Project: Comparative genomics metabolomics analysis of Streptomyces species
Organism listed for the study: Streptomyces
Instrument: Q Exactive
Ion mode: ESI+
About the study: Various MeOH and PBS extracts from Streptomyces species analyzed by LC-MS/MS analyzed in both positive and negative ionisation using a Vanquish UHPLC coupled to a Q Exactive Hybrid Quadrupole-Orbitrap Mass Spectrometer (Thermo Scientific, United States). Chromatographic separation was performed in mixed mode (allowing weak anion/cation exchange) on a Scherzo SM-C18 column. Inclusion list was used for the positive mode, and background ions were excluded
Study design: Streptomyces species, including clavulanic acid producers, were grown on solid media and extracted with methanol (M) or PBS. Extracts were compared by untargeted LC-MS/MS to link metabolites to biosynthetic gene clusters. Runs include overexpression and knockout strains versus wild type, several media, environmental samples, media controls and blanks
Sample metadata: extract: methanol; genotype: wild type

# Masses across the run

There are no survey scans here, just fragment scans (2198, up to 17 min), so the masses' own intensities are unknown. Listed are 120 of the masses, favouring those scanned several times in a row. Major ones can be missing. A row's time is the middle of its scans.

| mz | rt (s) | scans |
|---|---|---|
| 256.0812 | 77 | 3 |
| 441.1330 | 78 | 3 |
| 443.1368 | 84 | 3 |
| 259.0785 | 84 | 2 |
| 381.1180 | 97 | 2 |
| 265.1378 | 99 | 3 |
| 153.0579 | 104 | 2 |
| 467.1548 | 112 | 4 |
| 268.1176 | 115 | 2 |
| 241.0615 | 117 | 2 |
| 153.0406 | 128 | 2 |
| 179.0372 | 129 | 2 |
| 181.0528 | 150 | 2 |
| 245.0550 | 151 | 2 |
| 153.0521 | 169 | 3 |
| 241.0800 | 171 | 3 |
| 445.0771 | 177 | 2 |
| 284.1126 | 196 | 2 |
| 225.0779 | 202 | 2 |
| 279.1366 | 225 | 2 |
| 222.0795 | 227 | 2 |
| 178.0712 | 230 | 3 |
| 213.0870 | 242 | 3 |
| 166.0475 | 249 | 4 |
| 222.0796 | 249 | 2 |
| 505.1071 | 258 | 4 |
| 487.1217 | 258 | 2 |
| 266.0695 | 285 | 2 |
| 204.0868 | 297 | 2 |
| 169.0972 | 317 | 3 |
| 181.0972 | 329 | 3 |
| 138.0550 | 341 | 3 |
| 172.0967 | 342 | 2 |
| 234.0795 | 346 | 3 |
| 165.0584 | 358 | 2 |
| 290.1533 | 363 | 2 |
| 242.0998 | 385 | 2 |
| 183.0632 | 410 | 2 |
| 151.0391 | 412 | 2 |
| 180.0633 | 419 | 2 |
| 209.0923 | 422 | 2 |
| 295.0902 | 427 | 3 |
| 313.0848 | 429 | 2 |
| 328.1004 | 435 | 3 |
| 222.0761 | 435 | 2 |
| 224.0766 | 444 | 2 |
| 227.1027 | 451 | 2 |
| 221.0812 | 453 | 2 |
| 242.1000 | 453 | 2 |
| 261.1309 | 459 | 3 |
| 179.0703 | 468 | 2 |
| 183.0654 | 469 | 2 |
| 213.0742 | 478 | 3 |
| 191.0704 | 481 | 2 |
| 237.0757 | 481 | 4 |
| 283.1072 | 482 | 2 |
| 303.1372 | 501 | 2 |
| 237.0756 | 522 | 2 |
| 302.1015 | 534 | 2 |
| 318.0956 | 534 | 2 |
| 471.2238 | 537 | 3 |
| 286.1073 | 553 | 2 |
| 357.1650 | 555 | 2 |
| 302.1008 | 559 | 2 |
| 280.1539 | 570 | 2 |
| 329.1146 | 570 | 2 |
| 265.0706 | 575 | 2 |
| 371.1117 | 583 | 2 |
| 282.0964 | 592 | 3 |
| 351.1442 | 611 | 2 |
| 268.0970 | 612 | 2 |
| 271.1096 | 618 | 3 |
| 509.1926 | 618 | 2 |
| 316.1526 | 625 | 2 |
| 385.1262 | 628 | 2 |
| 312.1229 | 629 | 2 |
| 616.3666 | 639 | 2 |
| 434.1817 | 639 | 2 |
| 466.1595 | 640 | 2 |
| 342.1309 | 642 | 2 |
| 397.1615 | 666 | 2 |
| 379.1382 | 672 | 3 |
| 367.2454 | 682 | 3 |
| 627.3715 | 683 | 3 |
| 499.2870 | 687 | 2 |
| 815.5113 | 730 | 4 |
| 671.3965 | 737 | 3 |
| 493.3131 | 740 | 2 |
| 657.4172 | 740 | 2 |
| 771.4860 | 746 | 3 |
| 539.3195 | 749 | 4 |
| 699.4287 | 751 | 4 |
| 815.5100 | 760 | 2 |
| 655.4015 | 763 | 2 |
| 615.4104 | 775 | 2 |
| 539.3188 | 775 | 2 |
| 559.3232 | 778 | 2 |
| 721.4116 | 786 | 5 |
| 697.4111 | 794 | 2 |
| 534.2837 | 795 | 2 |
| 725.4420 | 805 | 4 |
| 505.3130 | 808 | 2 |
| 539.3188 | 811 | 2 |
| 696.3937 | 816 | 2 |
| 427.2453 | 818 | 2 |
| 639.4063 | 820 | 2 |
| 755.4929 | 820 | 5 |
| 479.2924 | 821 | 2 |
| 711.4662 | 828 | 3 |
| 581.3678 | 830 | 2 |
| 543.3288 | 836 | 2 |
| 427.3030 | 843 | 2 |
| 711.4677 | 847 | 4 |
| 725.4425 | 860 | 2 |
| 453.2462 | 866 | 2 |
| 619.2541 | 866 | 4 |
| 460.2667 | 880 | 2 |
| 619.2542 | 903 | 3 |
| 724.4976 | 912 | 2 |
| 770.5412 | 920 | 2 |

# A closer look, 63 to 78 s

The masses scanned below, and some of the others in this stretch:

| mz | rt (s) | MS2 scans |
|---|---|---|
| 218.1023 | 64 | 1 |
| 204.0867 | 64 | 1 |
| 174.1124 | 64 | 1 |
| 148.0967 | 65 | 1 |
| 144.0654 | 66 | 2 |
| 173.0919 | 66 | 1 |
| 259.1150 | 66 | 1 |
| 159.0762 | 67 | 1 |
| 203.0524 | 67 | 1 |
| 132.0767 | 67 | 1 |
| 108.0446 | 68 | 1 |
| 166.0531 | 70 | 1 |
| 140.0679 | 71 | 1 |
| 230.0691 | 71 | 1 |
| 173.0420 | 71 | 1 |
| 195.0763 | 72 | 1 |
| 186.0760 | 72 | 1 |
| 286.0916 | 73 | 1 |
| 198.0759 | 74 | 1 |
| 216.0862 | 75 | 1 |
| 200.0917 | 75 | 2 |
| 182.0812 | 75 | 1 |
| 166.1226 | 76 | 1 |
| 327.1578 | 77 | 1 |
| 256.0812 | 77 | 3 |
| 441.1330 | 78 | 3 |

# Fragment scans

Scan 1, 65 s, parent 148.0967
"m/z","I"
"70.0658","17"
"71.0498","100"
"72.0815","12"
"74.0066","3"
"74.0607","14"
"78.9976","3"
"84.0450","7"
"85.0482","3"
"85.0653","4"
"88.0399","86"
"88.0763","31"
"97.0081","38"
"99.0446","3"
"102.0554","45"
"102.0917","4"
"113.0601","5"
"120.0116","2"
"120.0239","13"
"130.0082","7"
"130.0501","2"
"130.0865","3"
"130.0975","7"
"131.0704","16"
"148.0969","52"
Composition C6H14NO3+; not identified further.
Assigned peaks:
148.0969 precursor
131.0704 C6H11O3+ (loss of NH3)
113.0601 C6H9O2+ (loss of H2O + NH3)
102.0917 C5H12NO+ (loss of CH2O2)
102.0554 C4H8NO2+ (loss of C2H6O)
88.0763 C4H10NO+ (loss of C2H4O2)
88.0399 C3H6NO2+ (loss of C3H8O)
85.0653 C5H9O+ (loss of CH5NO2)
84.0450 C4H6NO+
74.0607 C3H8NO+ (loss of C3H6O2)
72.0815 C4H10N+ (loss of C2H4O3)
71.0498 C4H7O+ (loss of C2H7NO2)
70.0658 C4H8N+ (loss of C2H6O3)

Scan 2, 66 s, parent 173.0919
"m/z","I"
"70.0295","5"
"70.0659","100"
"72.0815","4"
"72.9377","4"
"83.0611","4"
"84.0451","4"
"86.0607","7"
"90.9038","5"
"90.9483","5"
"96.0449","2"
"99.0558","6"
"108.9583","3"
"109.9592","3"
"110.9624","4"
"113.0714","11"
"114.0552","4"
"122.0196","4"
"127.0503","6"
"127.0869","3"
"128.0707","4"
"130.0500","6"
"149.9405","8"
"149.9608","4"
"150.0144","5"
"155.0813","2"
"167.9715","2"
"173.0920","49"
C7H13N2O3+; most likely C7H12N2O3 as [M+H]+. No structure assigned.
Assigned peaks:
173.0920 precursor
130.0500 C5H8NO3+ (loss of C2H5N)
127.0503 C5H7N2O2+ (loss of C2H6O)
114.0552 C5H8NO2+ (loss of C2H5NO)
113.0714 C5H9N2O+ (loss of C2H4O2)
99.0558 C4H7N2O+ (loss of C3H6O2)
86.0607 C4H8NO+ (loss of C3H5NO2)
84.0451 C4H6NO+ (loss of C3H7NO2)
83.0611 C4H7N2+ (loss of C3H6O3)
72.0815 C4H10N+
70.0659 C4H8N+
70.0295 C3H4NO+

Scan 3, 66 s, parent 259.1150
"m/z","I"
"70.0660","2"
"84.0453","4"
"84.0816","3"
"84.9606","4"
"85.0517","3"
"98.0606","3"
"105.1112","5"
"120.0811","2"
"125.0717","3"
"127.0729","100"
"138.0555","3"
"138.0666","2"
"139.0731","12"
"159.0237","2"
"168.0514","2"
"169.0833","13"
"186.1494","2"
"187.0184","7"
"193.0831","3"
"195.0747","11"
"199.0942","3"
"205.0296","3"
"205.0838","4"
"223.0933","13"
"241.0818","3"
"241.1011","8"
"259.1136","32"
Mass differences fit 2 H2O to 223.0933, C5H8O4 to 127.0729.

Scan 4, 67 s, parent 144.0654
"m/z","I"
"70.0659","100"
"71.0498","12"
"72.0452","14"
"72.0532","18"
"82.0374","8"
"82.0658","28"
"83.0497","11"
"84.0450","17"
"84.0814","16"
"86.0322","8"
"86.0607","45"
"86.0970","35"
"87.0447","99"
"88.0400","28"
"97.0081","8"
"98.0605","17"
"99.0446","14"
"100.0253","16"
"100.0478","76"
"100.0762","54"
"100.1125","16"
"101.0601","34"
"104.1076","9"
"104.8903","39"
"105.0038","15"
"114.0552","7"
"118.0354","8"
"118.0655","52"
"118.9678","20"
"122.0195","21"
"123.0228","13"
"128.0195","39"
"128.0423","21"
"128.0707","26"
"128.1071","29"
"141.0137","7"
Composition C6H10NO3+; not identified further.
Assigned peaks:
114.0552 C5H8NO2+ (loss of CH2O)
101.0601 C5H9O2+ (loss of HNCO)
100.0762 C5H10NO+ (loss of CO2)
99.0446 C5H7O2+ (loss of CH3NO)
98.0605 C5H8NO+ (loss of CH2O2)
88.0400 C3H6NO2+ (loss of C3H4O)
87.0447 C4H7O2+ (loss of C2H3NO)
86.0607 C4H8NO+ (loss of C2H2O2)
84.0450 C4H6NO+ (loss of C2H4O2)
83.0497 C5H7O+ (loss of CH3NO2)
82.0658 C5H8N+ (loss of CH2O3)
72.0452 C3H6NO+ (loss of C3H4O2)
71.0498 C4H7O+ (loss of C2H3NO2)
70.0659 C4H8N+ (loss of C2H2O3)

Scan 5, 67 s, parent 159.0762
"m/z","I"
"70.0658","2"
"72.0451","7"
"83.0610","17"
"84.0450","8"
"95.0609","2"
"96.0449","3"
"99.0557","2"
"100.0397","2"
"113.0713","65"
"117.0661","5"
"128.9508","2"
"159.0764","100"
[M+H]+, C6H10N2O3, C1(C)=NC(C(=O)O)C(O)CN1, 5-hydroxyectoine [level 2] A positional isomer or stereoisomer could give the same spectrum.
Assigned peaks:
159.0764 precursor
117.0661 C4H9N2O2+ (loss of C2H2O)
113.0713 C5H9N2O+ (loss of CH2O2)
100.0397 C4H6NO2+ (loss of C2H5NO)
99.0557 C4H7N2O+ (loss of C2H4O2)
96.0449 C5H6NO+ (loss of CH5NO2)
95.0609 C5H7N2+ (loss of CH2O2 + H2O)
84.0450 C4H6NO+ (loss of C2H5NO2)
83.0610 C4H7N2+ (loss of C2H4O3)
72.0451 C3H6NO+ (loss of C3H5NO2)

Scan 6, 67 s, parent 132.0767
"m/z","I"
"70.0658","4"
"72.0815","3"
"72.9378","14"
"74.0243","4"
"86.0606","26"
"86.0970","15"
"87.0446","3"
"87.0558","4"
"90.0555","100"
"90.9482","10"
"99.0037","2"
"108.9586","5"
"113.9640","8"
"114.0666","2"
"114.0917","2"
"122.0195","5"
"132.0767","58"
[M+H]+ of C4H9N3O2, probably Creatine, CN(CC(=O)O)C(=N)N.
Assigned peaks:
132.0767 precursor
90.0555 C3H8NO2+ (loss of CH2N2)
74.0243 C2H4NO2+ (loss of C2H6N2)
Structure candidates for C4H9N3O2 [M+H]+, most likely first:
Creatine, CN(CC(=O)O)C(=N)N 85%
not listed 15%

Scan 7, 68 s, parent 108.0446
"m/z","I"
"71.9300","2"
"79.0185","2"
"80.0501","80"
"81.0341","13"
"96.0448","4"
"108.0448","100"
Composition C6H6NO+; not identified further.
Assigned peaks:
108.0448 precursor
81.0341 C5H5O+ (loss of HCN)
80.0501 C5H6N+ (loss of CO)

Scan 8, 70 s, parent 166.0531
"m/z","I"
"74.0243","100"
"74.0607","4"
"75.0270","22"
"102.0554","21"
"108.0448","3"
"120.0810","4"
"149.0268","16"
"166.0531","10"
C5H11NO3S, seen as [M+H]+. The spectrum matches Methionine sulfoxide, CS(=O)CCC(N)C(=O)O (MSI level 2). No standard was run, so an isomer is possible.
Assigned peaks:
166.0531 precursor
149.0268 C5H9O3S+ (loss of NH3)
102.0554 C4H8NO2+ (loss of CH4OS)
74.0607 C3H8NO+ (loss of C2H4O2S)
74.0243 C2H4NO2+ (loss of C3H8OS)

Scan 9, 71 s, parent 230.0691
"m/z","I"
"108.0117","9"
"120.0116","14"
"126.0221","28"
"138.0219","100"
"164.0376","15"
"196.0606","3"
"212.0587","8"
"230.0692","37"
[M+H]+, C6H15NO6S, O=S(=O)(O)CCNC(CO)(CO)CO, TES [level 2].
Assigned peaks:
230.0692 precursor
212.0587 C6H14NO5S+ (loss of H2O)
164.0376 C5H10NO3S+
138.0219 C3H8NO3S+ (loss of C3H8O3)
126.0221 C2H8NO3S+
120.0116 C3H6NO2S+
108.0117 C2H6NO2S+

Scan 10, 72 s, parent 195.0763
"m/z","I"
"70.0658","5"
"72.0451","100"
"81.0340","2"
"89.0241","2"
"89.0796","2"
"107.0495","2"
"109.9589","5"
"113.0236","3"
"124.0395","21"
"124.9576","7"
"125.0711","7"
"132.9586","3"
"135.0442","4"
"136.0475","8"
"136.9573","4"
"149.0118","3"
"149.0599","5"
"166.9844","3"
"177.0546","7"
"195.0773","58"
Composition C9H11N2O3+; not identified further.
Assigned peaks:
195.0773 precursor
135.0442 C8H7O2+ (loss of CH4N2O)
125.0711 C6H9N2O+ (loss of C3H2O2)
124.0395 C6H6NO2+ (loss of C3H5NO)
72.0451 C3H6NO+
70.0658 C4H8N+

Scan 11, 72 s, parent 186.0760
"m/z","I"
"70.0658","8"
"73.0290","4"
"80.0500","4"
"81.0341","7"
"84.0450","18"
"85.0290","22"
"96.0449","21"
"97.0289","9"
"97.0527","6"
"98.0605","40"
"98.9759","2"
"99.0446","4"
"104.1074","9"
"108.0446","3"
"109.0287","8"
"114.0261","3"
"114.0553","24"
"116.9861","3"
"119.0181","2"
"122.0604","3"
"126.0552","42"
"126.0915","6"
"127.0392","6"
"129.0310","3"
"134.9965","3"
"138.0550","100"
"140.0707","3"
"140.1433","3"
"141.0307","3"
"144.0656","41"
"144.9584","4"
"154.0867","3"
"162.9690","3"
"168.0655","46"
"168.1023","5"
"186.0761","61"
Composition C8H12NO4+; not identified further.
Assigned peaks:
186.0761 precursor
168.0655 C8H10NO3+ (loss of H2O)
144.0656 C6H10NO3+ (loss of C2H2O)
138.0550 C7H8NO2+ (loss of CH4O2)
127.0392 C6H7O3+ (loss of C2H5NO)
126.0552 C6H8NO2+ (loss of C2H4O2)
114.0553 C5H8NO2+ (loss of C3H4O2)
109.0287 C6H5O2+ (loss of C2H7NO2)
99.0446 C5H7O2+ (loss of C3H5NO2)
98.0605 C5H8NO+ (loss of C3H4O3)
97.0289 C5H5O2+ (loss of C3H7NO2)
96.0449 C5H6NO+ (loss of C3H6O3)
85.0290 C4H5O2+
84.0450 C4H6NO+
81.0341 C5H5O+
70.0658 C4H8N+

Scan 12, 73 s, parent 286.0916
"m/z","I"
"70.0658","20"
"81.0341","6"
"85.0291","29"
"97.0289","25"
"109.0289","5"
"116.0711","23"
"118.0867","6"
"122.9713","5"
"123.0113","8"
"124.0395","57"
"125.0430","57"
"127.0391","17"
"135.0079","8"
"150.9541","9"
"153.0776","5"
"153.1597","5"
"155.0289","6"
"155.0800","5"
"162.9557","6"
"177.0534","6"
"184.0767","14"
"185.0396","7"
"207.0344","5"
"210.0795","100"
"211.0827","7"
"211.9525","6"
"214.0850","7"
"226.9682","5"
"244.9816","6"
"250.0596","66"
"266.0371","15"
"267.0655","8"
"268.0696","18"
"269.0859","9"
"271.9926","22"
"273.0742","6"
Mass differences fit C6H10O5 to 124.0395. Fragments with one fitting formula: 127.0391 C6H7O3+, 124.0395 C6H6NO2+, 118.0867 C5H12NO2+, 116.0711 C5H10NO2+, 109.0289 C6H5O2+, 97.0289 C5H5O2+, 85.0291 C4H5O2+, 81.0341 C5H5O+, 70.0658 C4H8N+.

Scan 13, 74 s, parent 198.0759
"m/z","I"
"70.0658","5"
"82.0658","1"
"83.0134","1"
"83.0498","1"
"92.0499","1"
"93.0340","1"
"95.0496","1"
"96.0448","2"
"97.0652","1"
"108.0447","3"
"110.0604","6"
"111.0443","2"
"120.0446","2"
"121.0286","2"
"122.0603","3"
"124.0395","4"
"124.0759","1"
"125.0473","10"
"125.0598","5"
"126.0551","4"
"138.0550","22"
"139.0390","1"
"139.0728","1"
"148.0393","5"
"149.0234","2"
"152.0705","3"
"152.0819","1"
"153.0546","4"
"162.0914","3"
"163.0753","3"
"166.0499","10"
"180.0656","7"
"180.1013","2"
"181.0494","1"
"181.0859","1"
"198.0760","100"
Composition C9H12NO4+; not identified further.
Assigned peaks:
198.0760 precursor
181.0494 C9H9O4+ (loss of NH3)
180.0656 C9H10NO3+ (loss of H2O)
166.0499 C8H8NO3+ (loss of CH4O)
153.0546 C8H9O3+ (loss of CH3NO)
152.0705 C8H10NO2+ (loss of CH2O2)
149.0234 C8H5O3+
148.0393 C8H6NO2+
139.0390 C7H7O3+ (loss of C2H5NO)
138.0550 C7H8NO2+ (loss of C2H4O2)
126.0551 C6H8NO2+ (loss of C3H4O2)
125.0598 C7H9O2+ (loss of C2H3NO2)
125.0473 C6H7NO2+•
124.0395 C6H6NO2+ (loss of C3H6O2)
122.0603 C7H8NO+ (loss of C2H4O3)
121.0286 C7H5O2+ (loss of C2H7NO2)
120.0446 C7H6NO+ (loss of C2H6O3)
111.0443 C6H7O2+ (loss of C3H5NO2)
110.0604 C6H8NO+ (loss of C3H4O3)
108.0447 C6H6NO+ (loss of C3H6O3)
97.0652 C6H9O+
96.0448 C5H6NO+
95.0496 C6H7O+
83.0498 C5H7O+
83.0134 C4H3O2+
82.0658 C5H8N+
70.0658 C4H8N+

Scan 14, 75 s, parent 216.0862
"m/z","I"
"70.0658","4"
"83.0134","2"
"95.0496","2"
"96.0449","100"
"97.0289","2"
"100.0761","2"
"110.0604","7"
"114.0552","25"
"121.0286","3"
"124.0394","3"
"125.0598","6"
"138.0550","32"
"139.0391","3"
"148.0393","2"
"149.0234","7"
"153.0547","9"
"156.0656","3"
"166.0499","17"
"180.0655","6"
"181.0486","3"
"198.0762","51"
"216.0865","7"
Ion formula probably C9H14NO5+.
Assigned peaks:
216.0865 precursor
198.0762 C9H12NO4+ (loss of H2O)
180.0655 C9H10NO3+ (loss of 2 H2O)
166.0499 C8H8NO3+
153.0547 C8H9O3+ (loss of CH5NO2)
149.0234 C8H5O3+
138.0550 C7H8NO2+ (loss of C2H6O3)
125.0598 C7H9O2+ (loss of C2H5NO3)
114.0552 C5H8NO2+
110.0604 C6H8NO+
96.0449 C5H6NO+
70.0658 C4H8N+

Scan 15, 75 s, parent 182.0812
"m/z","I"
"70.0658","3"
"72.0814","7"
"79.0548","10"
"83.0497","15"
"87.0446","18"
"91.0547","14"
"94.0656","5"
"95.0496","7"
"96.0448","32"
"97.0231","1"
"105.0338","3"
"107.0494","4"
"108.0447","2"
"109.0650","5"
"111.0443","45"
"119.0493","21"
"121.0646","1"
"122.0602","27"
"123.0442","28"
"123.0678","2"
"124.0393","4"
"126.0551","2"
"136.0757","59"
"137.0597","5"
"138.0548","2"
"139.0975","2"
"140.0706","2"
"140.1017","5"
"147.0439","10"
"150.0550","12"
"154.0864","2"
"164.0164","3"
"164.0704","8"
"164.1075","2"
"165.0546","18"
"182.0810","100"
Composition C9H12NO3+; not identified further.
Assigned peaks:
182.0810 precursor
165.0546 C9H9O3+ (loss of NH3)
164.0704 C9H10NO2+ (loss of H2O)
150.0550 C8H8NO2+ (loss of CH4O)
147.0439 C9H7O2+ (loss of H2O + NH3)
137.0597 C8H9O2+ (loss of CH3NO)
136.0757 C8H10NO+ (loss of CH2O2)
126.0551 C6H8NO2+ (loss of C3H4O)
124.0393 C6H6NO2+ (loss of C3H6O)
123.0442 C7H7O2+ (loss of C2H5NO)
122.0602 C7H8NO+ (loss of C2H4O2)
119.0493 C8H7O+ (loss of CH5NO2)
111.0443 C6H7O2+ (loss of C3H5NO)
109.0650 C7H9O+ (loss of C2H3NO2)
107.0494 C7H7O+ (loss of C2H5NO2)
105.0338 C7H5O+ (loss of C2H7NO2)
96.0448 C5H6NO+ (loss of C4H6O2)
95.0496 C6H7O+ (loss of C3H5NO2)
94.0656 C6H8N+ (loss of C3H4O3)
91.0547 C7H7+ (loss of C2H5NO3)
87.0446 C4H7O2+ (loss of C5H5NO)
83.0497 C5H7O+ (loss of C4H5NO2)
79.0548 C6H7+
70.0658 C4H8N+

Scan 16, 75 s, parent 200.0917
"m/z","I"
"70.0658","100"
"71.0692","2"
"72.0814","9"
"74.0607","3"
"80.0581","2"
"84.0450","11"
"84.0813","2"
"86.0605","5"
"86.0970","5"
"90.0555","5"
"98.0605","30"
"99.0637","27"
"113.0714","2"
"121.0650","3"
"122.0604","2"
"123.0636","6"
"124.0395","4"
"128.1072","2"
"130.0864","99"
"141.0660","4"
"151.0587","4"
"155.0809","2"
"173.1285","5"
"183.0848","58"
C9H14NO4+; most likely C9H13NO4 as [M+H]+. No structure assigned.
Assigned peaks:
130.0864 C6H12NO2+ (loss of C3H2O2)
124.0395 C6H6NO2+ (loss of C3H8O2)
98.0605 C5H8NO+
90.0555 C3H8NO2+
86.0970 C5H12N+
86.0605 C4H8NO+
84.0450 C4H6NO+
72.0814 C4H10N+
70.0658 C4H8N+

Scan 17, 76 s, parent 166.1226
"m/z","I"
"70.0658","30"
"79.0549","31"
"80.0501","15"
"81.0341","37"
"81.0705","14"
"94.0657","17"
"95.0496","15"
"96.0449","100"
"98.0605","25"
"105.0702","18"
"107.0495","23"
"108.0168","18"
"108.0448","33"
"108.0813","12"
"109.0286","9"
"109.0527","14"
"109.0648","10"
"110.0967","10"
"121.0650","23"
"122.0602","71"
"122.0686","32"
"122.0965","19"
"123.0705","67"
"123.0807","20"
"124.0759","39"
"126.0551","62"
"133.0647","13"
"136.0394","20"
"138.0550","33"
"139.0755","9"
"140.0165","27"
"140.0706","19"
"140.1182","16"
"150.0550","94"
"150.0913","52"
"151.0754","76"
Ion formula probably C10H16NO+.
Assigned peaks:
150.0913 C9H12NO+ (loss of CH4)
124.0759 C7H10NO+ (loss of C3H6)
123.0807 C8H11O+ (loss of C2H5N)
122.0965 C8H12N+ (loss of C2H4O)
122.0602 C7H8NO+ (loss of C3H8)
121.0650 C8H9O+ (loss of C2H7N)
110.0967 C7H12N+ (loss of C3H4O)
109.0648 C7H9O+ (loss of C3H7N)
109.0527 C6H7NO+•
108.0813 C7H10N+ (loss of C3H6O)
108.0448 C6H6NO+ (loss of C4H10)
107.0495 C7H7O+ (loss of C3H9N)
105.0702 C8H9+ (loss of C2H7NO)
98.0605 C5H8NO+ (loss of C5H8)
96.0449 C5H6NO+ (loss of C5H10)
95.0496 C6H7O+ (loss of C4H9N)
94.0657 C6H8N+ (loss of C4H8O)
81.0705 C6H9+ (loss of C4H7NO)
81.0341 C5H5O+ (loss of C5H11N)
80.0501 C5H6N+ (loss of C5H10O)
79.0549 C6H7+ (loss of C4H9NO)
70.0658 C4H8N+ (loss of C6H8O)

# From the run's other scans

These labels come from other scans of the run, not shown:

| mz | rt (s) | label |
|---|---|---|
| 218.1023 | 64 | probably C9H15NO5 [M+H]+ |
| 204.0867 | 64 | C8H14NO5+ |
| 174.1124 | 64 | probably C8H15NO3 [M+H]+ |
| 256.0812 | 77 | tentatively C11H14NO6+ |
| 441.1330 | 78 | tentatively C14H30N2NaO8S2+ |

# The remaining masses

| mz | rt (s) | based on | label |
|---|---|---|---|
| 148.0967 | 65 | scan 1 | C6H14NO3+ |
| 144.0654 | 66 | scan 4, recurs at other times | C6H10NO3+ (perhaps background, or a peak's tail) |
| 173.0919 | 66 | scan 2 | probably C7H12N2O3 [M+H]+ |
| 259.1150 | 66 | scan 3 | no label |
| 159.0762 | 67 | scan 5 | putatively 5-hydroxyectoine, C6H10N2O3 [M+H]+ |
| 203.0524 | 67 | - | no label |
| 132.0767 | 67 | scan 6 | likely Creatine, C4H9N3O2 [M+H]+ |
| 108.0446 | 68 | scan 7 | C6H6NO+ |
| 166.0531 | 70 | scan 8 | putatively Methionine sulfoxide, C5H11NO3S [M+H]+ |
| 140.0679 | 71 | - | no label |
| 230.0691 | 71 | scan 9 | putatively TES, C6H15NO6S [M+H]+, usually a lab contaminant |
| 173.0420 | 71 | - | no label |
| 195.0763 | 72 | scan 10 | C9H11N2O3+ |
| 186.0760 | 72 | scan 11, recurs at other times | C8H12NO4+ (perhaps background, or a peak's tail) |
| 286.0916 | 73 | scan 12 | no label |
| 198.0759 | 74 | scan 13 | C9H12NO4+ |
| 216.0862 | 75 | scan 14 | tentatively C9H14NO5+ |
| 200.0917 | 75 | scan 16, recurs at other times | probably C9H13NO4 [M+H]+ (perhaps background, or a peak's tail) |
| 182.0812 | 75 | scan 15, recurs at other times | C9H12NO3+ (perhaps background, or a peak's tail) |
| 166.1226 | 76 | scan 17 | tentatively C10H16NO+ |
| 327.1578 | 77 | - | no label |